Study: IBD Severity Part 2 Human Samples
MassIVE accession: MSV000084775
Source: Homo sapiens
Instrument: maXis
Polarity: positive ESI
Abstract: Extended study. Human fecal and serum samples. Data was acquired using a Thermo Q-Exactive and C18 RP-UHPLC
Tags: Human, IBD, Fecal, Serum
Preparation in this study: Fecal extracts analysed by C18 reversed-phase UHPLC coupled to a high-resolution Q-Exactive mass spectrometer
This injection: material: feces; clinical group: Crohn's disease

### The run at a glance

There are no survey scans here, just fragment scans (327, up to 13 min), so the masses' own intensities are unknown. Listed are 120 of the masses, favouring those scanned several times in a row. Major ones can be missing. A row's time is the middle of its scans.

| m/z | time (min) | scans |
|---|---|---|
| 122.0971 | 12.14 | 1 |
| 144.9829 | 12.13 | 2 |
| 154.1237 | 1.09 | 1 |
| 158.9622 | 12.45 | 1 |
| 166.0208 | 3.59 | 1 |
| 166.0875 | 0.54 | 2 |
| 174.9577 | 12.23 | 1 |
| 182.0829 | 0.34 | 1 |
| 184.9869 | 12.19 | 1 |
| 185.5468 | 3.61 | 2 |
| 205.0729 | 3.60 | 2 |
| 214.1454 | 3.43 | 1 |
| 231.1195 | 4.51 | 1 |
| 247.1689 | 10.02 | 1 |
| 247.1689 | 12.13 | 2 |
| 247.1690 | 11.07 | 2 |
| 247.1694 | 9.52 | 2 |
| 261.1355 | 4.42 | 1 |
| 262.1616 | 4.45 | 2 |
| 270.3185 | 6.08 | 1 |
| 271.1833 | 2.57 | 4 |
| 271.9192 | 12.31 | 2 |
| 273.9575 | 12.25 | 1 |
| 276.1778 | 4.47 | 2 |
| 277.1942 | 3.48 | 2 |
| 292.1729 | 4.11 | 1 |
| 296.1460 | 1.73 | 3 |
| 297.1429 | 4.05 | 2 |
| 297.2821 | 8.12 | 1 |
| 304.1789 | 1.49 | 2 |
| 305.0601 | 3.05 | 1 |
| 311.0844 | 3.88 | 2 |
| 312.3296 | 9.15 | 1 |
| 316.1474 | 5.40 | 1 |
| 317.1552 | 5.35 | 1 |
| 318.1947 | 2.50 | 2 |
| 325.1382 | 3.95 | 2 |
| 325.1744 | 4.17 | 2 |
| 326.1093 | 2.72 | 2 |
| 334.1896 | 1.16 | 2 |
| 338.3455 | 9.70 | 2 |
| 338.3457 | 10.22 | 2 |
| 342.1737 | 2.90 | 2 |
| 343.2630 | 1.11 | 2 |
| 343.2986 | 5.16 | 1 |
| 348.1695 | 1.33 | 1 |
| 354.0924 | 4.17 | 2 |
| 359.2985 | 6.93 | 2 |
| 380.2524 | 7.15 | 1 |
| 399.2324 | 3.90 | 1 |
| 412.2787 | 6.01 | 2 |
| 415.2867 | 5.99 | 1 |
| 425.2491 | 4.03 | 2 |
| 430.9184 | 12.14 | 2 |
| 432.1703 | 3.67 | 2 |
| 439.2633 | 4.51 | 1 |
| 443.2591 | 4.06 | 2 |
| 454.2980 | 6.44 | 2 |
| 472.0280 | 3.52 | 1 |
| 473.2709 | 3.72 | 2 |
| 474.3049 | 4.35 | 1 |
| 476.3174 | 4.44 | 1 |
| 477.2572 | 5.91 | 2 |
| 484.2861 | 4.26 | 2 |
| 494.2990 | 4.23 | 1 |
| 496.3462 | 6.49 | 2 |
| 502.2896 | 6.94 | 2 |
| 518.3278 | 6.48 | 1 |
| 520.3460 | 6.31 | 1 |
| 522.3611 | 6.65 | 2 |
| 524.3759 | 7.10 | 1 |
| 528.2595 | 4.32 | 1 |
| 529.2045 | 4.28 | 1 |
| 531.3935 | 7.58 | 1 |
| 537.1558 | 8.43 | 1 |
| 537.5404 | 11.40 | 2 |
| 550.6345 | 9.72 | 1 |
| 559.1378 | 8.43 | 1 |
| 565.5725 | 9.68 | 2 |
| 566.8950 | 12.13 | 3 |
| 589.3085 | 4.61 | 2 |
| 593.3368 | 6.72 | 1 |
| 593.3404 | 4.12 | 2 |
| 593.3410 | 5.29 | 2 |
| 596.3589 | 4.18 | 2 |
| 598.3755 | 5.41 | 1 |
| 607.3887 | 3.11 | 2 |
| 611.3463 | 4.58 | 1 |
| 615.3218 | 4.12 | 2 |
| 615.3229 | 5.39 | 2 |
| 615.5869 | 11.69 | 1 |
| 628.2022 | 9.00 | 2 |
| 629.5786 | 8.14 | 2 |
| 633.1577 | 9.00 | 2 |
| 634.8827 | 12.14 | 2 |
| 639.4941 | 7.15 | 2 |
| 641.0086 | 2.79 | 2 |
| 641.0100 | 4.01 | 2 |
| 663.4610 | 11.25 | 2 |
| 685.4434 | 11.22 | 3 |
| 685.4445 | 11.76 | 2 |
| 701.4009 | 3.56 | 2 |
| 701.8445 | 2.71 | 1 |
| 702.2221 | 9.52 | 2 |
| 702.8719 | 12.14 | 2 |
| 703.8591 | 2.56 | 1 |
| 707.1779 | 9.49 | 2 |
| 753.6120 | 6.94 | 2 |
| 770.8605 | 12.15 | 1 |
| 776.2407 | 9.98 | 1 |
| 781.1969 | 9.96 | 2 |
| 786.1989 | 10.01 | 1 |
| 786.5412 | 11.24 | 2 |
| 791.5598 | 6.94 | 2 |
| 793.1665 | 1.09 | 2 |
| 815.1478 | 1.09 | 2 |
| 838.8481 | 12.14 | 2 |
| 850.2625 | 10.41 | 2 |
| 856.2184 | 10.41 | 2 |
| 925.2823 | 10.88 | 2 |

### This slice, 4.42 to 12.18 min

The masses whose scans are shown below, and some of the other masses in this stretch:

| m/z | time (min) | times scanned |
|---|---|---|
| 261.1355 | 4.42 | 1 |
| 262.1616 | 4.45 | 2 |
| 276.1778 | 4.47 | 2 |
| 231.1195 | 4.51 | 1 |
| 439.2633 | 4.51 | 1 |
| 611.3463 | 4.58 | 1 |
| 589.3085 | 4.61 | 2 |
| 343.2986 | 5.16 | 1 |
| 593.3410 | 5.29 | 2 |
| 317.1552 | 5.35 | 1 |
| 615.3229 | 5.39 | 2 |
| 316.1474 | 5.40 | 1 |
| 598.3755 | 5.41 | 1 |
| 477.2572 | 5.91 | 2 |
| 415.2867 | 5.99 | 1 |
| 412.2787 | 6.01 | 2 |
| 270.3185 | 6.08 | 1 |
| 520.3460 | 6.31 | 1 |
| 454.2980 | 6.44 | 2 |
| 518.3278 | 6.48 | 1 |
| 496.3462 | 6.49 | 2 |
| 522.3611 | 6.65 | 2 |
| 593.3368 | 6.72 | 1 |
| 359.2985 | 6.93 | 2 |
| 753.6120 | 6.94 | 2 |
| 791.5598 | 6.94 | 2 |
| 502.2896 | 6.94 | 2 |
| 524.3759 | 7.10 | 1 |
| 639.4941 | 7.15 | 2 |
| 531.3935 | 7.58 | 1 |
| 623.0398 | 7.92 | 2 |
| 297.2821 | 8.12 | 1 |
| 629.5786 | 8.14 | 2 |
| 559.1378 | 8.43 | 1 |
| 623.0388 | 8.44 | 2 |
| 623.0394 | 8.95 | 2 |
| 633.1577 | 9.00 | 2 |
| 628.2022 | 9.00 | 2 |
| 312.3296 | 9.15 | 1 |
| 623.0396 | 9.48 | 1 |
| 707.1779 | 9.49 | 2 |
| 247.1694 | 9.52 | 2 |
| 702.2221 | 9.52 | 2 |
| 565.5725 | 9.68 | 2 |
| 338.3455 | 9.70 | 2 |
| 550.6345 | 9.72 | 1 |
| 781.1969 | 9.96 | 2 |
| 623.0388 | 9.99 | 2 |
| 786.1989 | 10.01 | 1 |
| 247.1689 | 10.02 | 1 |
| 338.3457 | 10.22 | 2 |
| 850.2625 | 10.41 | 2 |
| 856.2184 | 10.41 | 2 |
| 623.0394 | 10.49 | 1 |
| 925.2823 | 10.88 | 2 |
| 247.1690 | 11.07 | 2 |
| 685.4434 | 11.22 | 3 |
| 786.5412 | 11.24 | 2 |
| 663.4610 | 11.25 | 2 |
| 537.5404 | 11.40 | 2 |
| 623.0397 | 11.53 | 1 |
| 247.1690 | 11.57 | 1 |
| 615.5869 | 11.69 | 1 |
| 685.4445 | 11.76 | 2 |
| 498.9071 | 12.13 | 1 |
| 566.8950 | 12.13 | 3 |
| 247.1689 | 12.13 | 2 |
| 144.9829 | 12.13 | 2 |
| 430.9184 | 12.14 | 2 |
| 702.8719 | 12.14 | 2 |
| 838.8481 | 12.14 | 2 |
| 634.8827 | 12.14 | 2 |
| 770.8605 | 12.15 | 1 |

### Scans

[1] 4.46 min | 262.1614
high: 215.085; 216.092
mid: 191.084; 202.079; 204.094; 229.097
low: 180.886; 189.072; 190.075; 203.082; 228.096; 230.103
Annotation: Composition C19H20N+; not identified further. Estimated probability 1.00.
Peak formulas, by exact mass: 191.084 C15H11+ (C4H9N lost) | 203.082 C16H11+ (C3H9N lost)

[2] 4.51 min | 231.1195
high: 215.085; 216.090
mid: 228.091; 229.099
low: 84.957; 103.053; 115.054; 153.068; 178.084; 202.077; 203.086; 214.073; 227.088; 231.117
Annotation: Composition C18H15+; not identified further. Estimated probability 1.00.
Peak formulas, by exact mass: 153.068 C12H9+ (C6H6 lost) | 203.086 C16H11+ (C2H4 lost) | 215.085 C17H11+ (CH4 lost) | 231.117 C18H15+ (precursor)

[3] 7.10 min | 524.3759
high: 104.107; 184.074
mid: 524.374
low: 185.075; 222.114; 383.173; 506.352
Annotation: Composition C26H55NO7P+; not identified further. Estimated probability 1.00.
Peak formulas, by exact mass: 104.107 C5H14NO+ | 222.114 C12H16NO3+ | 524.374 C26H55NO7P+ (precursor)

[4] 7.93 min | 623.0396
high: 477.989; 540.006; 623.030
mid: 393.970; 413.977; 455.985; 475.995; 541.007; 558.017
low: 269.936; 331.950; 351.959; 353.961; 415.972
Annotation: Likely inorganic or metal-containing ion. This scan alone may not settle the call. Estimated probability 0.71.

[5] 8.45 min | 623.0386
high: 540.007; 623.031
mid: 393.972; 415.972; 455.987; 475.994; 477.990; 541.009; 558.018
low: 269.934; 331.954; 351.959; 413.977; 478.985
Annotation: Likely inorganic or metal-containing ion. This scan alone may not settle the call. Estimated probability 0.75.

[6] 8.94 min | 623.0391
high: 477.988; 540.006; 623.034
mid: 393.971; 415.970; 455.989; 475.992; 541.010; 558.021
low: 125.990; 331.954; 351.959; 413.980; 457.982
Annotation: Likely inorganic or metal-containing ion. This scan alone may not settle the call. Estimated probability 0.77.

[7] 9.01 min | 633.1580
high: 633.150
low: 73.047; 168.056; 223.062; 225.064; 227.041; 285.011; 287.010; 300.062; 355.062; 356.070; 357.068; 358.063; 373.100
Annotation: Likely siloxane background ion. This scan alone may not settle the call. Estimated probability 0.92.

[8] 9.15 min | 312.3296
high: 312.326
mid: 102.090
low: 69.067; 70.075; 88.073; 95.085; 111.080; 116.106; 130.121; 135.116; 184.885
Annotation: Ion formula probably C20H42NO+. This scan alone may not settle the call. Estimated probability 0.64.
Peak formulas, by exact mass: 95.085 C7H11+ | 102.090 C5H12NO+ | 111.080 C7H11O+ | 116.106 C6H14NO+ | 130.121 C7H16NO+ | 135.116 C10H15+ | 312.326 C20H42NO+ (precursor)

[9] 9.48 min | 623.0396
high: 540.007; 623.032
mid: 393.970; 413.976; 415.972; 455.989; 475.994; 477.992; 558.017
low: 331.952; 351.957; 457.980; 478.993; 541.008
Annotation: Likely inorganic or metal-containing ion. This scan alone may not settle the call. Estimated probability 0.78.

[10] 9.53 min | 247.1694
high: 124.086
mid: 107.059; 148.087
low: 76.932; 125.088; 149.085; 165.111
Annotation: Ion formula probably C12H19N6+. Estimated probability 0.74.
Peak formulas, by exact mass: 107.059 C6H7N2+ | 124.086 C6H10N3+ | 148.087 C8H10N3+ (C4H9N3 lost) | 165.111 C8H13N4+ (C4H6N2 lost)

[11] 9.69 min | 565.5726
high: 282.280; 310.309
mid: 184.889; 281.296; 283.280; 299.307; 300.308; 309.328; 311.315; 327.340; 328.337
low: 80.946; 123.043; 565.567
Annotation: Likely N-[2-(hexadecanoylamino)ethyl]octadecanamide, CCCCCCCCCCCCCCCCCC(=O)NCCNC(=O)CCCCCCCCCCCCCCC or a close isomer (C36H72N2O2, [M+H]+). Estimated probability 0.72.
Peak formulas, by exact mass: 123.043 C7H7O2+ | 281.296 C18H37N2+ | 282.280 C18H36NO+ | 299.307 C18H39N2O+ | 309.328 C20H41N2+ | 310.309 C20H40NO+ | 565.567 C36H73N2O2+ (precursor)

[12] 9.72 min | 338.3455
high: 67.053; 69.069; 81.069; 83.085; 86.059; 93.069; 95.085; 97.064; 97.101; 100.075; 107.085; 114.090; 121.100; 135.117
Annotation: Probably FA 22:1 amide, C22H43NO, as [M+H]+. Estimated probability 0.82.
Peak formulas, by exact mass: 67.053 C5H7+ | 69.069 C5H9+ | 81.069 C6H9+ | 83.085 C6H11+ | 86.059 C4H8NO+ | 93.069 C7H9+ | 95.085 C7H11+ | 97.064 C6H9O+ | 97.101 C7H13+ | 100.075 C5H10NO+ | 107.085 C8H11+ | 114.090 C6H12NO+ | 121.100 C9H13+ | 135.117 C10H15+

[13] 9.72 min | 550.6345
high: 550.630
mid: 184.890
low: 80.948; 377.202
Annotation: Likely inorganic or metal-containing ion. This scan alone may not settle the call. Estimated probability 0.73.

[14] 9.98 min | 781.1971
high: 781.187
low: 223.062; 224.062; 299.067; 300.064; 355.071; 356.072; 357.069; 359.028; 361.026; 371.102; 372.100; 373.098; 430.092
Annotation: Likely siloxane background ion. This scan alone may not settle the call. Estimated probability 0.93.

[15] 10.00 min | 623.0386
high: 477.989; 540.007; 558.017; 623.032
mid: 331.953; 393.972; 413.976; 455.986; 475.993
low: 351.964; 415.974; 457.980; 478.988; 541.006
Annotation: Likely inorganic or metal-containing ion. This scan alone may not settle the call. Estimated probability 0.77.

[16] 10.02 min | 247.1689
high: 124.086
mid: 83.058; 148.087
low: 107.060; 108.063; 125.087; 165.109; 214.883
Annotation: Ion formula probably C12H19N6+. This scan alone may not settle the call. Estimated probability 0.70.
Peak formulas, by exact mass: 83.058 C4H7N2+ | 107.060 C6H7N2+ | 124.086 C6H10N3+ | 148.087 C8H10N3+ (C4H9N3 lost)

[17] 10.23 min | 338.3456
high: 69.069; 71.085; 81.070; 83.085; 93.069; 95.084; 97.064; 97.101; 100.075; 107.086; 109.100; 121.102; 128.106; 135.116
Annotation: Probably FA 22:1 amide, C22H43NO, as [M+H]+. Estimated probability 0.81.
Peak formulas, by exact mass: 69.069 C5H9+ | 71.085 C5H11+ | 81.070 C6H9+ | 83.085 C6H11+ | 93.069 C7H9+ | 95.084 C7H11+ | 97.064 C6H9O+ | 97.101 C7H13+ | 100.075 C5H10NO+ | 107.086 C8H11+ | 109.100 C8H13+ | 121.102 C9H13+ | 128.106 C7H14NO+ | 135.116 C10H15+

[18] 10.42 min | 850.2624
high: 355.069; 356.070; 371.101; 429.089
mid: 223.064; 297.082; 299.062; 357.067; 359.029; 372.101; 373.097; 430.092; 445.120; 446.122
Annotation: Likely siloxane background ion. Estimated probability 0.95.

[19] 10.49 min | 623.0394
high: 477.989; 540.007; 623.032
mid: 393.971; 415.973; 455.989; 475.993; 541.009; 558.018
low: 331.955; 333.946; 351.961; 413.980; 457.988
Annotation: Likely inorganic or metal-containing ion. This scan alone may not settle the call. Estimated probability 0.77.

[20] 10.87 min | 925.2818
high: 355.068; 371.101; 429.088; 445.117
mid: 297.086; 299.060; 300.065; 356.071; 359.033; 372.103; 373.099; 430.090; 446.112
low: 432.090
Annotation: Likely siloxane background ion. Estimated probability 0.95.

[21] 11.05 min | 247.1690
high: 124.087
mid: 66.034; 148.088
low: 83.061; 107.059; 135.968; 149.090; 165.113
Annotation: Ion formula probably C12H19N6+. Estimated probability 0.74.
Peak formulas, by exact mass: 66.034 C4H4N+ | 83.061 C4H7N2+ | 107.059 C6H7N2+ | 124.087 C6H10N3+ | 148.088 C8H10N3+ (C4H9N3 lost) | 165.113 C8H13N4+ (C4H6N2 lost)

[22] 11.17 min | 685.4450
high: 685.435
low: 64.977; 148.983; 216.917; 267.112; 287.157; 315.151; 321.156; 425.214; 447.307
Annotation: Ion formula probably C42H63NaO4P+. Estimated probability 0.85. Class: Organic phosphoric acids and derivatives. This ion alone may not settle the call.
Peak formulas, by exact mass: 321.156 C16H27NaO3P+ | 685.435 C42H63NaO4P+ (precursor)

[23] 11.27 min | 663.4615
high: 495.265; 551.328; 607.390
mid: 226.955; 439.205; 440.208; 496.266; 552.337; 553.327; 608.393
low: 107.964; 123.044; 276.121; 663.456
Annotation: Likely Tris(2,4-di-tert-butylphenyl)phosphate, CC(C)(C)c1ccc(OP(=O)(Oc2ccc(C(C)(C)C)cc2C(C)(C)C)Oc2ccc(C(C)(C)C)cc2C(C)(C)C)c(C(C)(C)C)c1 (C42H63O4P, [M+H]+). Estimated probability 0.82. Class: Organic phosphoric acids and derivatives.
Candidates for C42H63O4P [M+H]+, with the chance of each: Tris(2,4-di-tert-butylphenyl)phosphate, CC(C)(C)c1ccc(OP(=O)(Oc2ccc(C(C)(C)C)cc2C(C)(C)C)Oc2ccc(C(C)(C)C)cc2C(C)(C)C)c(C(C)(C)C)c1: 82% | other: 18%
Peak formulas, by exact mass: 439.205 C26H32O4P+ | 495.265 C30H40O4P+ | 551.328 C34H48O4P+ | 607.390 C38H56O4P+ (C4H8 lost) | 663.456 C42H64O4P+ (precursor)

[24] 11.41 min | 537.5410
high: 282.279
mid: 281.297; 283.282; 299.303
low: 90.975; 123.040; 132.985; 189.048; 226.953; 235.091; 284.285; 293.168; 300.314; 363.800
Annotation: [M+H]+ of C34H68N2O2; a weak lead is N-[2-(hexadecanoylamino)ethyl]hexadecanamide, CCCCCCCCCCCCCCCC(=O)NCCNC(=O)CCCCCCCCCCCCCCC or something close to it. Estimated probability 0.61.
Peak formulas, by exact mass: 282.279 C18H36NO+ | 299.303 C18H39N2O+

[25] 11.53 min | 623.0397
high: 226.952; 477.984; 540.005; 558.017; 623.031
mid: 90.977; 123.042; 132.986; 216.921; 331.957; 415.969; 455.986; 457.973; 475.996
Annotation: Likely inorganic or metal-containing ion. This scan alone may not settle the call. Estimated probability 0.78.

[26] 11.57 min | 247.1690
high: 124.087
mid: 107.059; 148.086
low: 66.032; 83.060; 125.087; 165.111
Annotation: Ion formula probably C12H19N6+. Estimated probability 0.74.
Peak formulas, by exact mass: 66.032 C4H4N+ | 107.059 C6H7N2+ | 124.087 C6H10N3+ | 148.086 C8H10N3+ (C4H9N3 lost)

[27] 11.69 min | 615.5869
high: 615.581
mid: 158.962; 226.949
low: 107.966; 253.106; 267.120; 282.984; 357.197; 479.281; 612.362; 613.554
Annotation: Likely inorganic or metal-containing ion. This scan alone may not settle the call. Estimated probability 0.78.

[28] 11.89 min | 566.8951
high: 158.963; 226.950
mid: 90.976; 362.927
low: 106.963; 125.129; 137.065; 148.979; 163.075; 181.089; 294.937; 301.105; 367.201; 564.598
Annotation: Likely inorganic or metal-containing ion. Estimated probability 0.80.

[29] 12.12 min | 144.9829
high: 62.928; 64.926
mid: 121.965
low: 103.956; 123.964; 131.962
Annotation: Likely inorganic or metal-containing ion. Estimated probability 0.80.

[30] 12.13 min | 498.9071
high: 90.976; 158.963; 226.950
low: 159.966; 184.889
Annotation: Likely salt cluster ion: C7H3O10F6Na6+. Estimated probability 0.96.

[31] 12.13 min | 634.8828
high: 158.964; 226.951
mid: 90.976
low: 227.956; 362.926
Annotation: Likely inorganic or metal-containing ion. Estimated probability 0.80.

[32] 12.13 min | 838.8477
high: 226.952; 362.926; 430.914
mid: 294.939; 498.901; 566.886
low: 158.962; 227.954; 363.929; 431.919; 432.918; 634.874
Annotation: Likely salt cluster ion: C12H8O20F6Na11+. Estimated probability 0.89.

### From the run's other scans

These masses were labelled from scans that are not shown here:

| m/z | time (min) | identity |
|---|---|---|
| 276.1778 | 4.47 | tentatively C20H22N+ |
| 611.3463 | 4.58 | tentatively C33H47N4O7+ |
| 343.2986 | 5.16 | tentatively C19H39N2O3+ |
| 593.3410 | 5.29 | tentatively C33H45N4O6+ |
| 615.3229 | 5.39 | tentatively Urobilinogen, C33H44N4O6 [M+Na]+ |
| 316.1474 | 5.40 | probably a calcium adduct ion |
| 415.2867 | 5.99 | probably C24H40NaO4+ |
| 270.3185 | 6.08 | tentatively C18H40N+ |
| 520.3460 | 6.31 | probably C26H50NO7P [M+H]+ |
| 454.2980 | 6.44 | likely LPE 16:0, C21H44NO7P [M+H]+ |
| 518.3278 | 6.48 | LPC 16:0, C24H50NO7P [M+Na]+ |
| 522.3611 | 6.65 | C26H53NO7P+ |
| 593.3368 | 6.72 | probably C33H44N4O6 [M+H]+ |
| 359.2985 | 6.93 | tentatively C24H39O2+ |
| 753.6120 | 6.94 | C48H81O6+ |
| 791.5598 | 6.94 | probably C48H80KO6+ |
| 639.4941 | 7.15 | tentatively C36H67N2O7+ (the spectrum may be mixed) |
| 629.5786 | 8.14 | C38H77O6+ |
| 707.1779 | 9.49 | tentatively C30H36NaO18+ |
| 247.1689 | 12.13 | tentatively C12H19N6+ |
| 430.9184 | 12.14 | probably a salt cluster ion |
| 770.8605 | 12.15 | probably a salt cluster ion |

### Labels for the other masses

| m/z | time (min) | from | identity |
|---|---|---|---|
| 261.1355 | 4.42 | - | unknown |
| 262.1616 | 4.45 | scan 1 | C19H20N+ |
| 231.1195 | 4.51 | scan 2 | C18H15+ |
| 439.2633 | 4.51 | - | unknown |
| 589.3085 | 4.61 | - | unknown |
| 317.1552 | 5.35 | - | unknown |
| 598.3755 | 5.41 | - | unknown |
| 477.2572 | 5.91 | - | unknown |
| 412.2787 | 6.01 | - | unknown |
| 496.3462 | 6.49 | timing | probably [M+H]+ of the molecule that gives 518.3278 (LPC 16:0) |
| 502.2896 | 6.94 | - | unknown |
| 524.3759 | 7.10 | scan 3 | C26H55NO7P+ |
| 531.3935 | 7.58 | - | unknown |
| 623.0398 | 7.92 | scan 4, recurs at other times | probably an inorganic or metal-containing ion (perhaps background, or a peak's tail) |
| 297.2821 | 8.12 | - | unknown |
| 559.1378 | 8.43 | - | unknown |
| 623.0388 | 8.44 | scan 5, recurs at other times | probably an inorganic or metal-containing ion (perhaps background, or a peak's tail) |
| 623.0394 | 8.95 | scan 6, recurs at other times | probably an inorganic or metal-containing ion (perhaps background, or a peak's tail) |
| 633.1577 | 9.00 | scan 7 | probably a siloxane background ion |
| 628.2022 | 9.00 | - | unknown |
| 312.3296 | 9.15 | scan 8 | tentatively C20H42NO+ |
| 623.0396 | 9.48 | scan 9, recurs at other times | probably an inorganic or metal-containing ion (perhaps background, or a peak's tail) |
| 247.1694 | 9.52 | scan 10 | tentatively C12H19N6+ |
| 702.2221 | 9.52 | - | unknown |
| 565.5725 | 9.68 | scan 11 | likely N-[2-(hexadecanoylamino)ethyl]octadecanamide or an isomer, C36H72N2O2 [M+H]+, usually a lab contaminant |
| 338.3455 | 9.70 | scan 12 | likely FA 22:1 amide, C22H43NO [M+H]+, usually a lab contaminant |
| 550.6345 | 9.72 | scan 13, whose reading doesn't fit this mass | unknown |
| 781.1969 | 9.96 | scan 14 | probably a siloxane background ion |
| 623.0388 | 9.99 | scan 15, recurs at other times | probably an inorganic or metal-containing ion (perhaps background, or a peak's tail) |
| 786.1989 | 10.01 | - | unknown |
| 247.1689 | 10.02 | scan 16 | tentatively C12H19N6+ |
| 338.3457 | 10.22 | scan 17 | likely FA 22:1 amide, C22H43NO [M+H]+, usually a lab contaminant |
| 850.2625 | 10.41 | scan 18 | probably a siloxane background ion |
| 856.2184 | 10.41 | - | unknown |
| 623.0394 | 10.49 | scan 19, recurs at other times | probably an inorganic or metal-containing ion (perhaps background, or a peak's tail) |
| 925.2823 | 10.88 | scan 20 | probably a siloxane background ion |
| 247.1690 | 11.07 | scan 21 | tentatively C12H19N6+ |
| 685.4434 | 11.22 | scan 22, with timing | probably [M+Na]+ of the molecule that gives 663.4610 (likely Tris(2,4-di-tert-butylphenyl)phosphate), usually a lab contaminant |
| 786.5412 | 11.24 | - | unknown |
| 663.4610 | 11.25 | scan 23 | likely Tris(2,4-di-tert-butylphenyl)phosphate, C42H63O4P [M+H]+, usually a lab contaminant |
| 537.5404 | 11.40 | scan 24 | tentatively N-[2-(hexadecanoylamino)ethyl]hexadecanamide or an isomer, C34H68N2O2 [M+H]+, usually a lab contaminant |
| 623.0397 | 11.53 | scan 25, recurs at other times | probably an inorganic or metal-containing ion (perhaps background, or a peak's tail) |
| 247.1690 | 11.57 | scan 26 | tentatively C12H19N6+ |
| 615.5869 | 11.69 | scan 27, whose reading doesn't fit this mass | unknown |
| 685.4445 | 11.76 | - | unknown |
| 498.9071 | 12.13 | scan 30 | probably a salt cluster ion |
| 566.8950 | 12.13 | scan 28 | probably an inorganic or metal-containing ion |
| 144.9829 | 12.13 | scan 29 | probably an inorganic or metal-containing ion |
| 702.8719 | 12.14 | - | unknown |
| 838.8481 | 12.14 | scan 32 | probably a salt cluster ion |
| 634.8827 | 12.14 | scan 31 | probably an inorganic or metal-containing ion |

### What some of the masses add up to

- At 6.48 min, 2 masses probably come from one molecule, LPC 16:0 (C24H50NO7P): 518.3278 [M+Na]+ and 496.3462 [M+H]+.
- At 11.25 min, 2 masses probably come from one molecule, likely Tris(2,4-di-tert-butylphenyl)phosphate (C42H63O4P), usually a lab contaminant: 663.4610 [M+H]+ and 685.4434 [M+Na]+.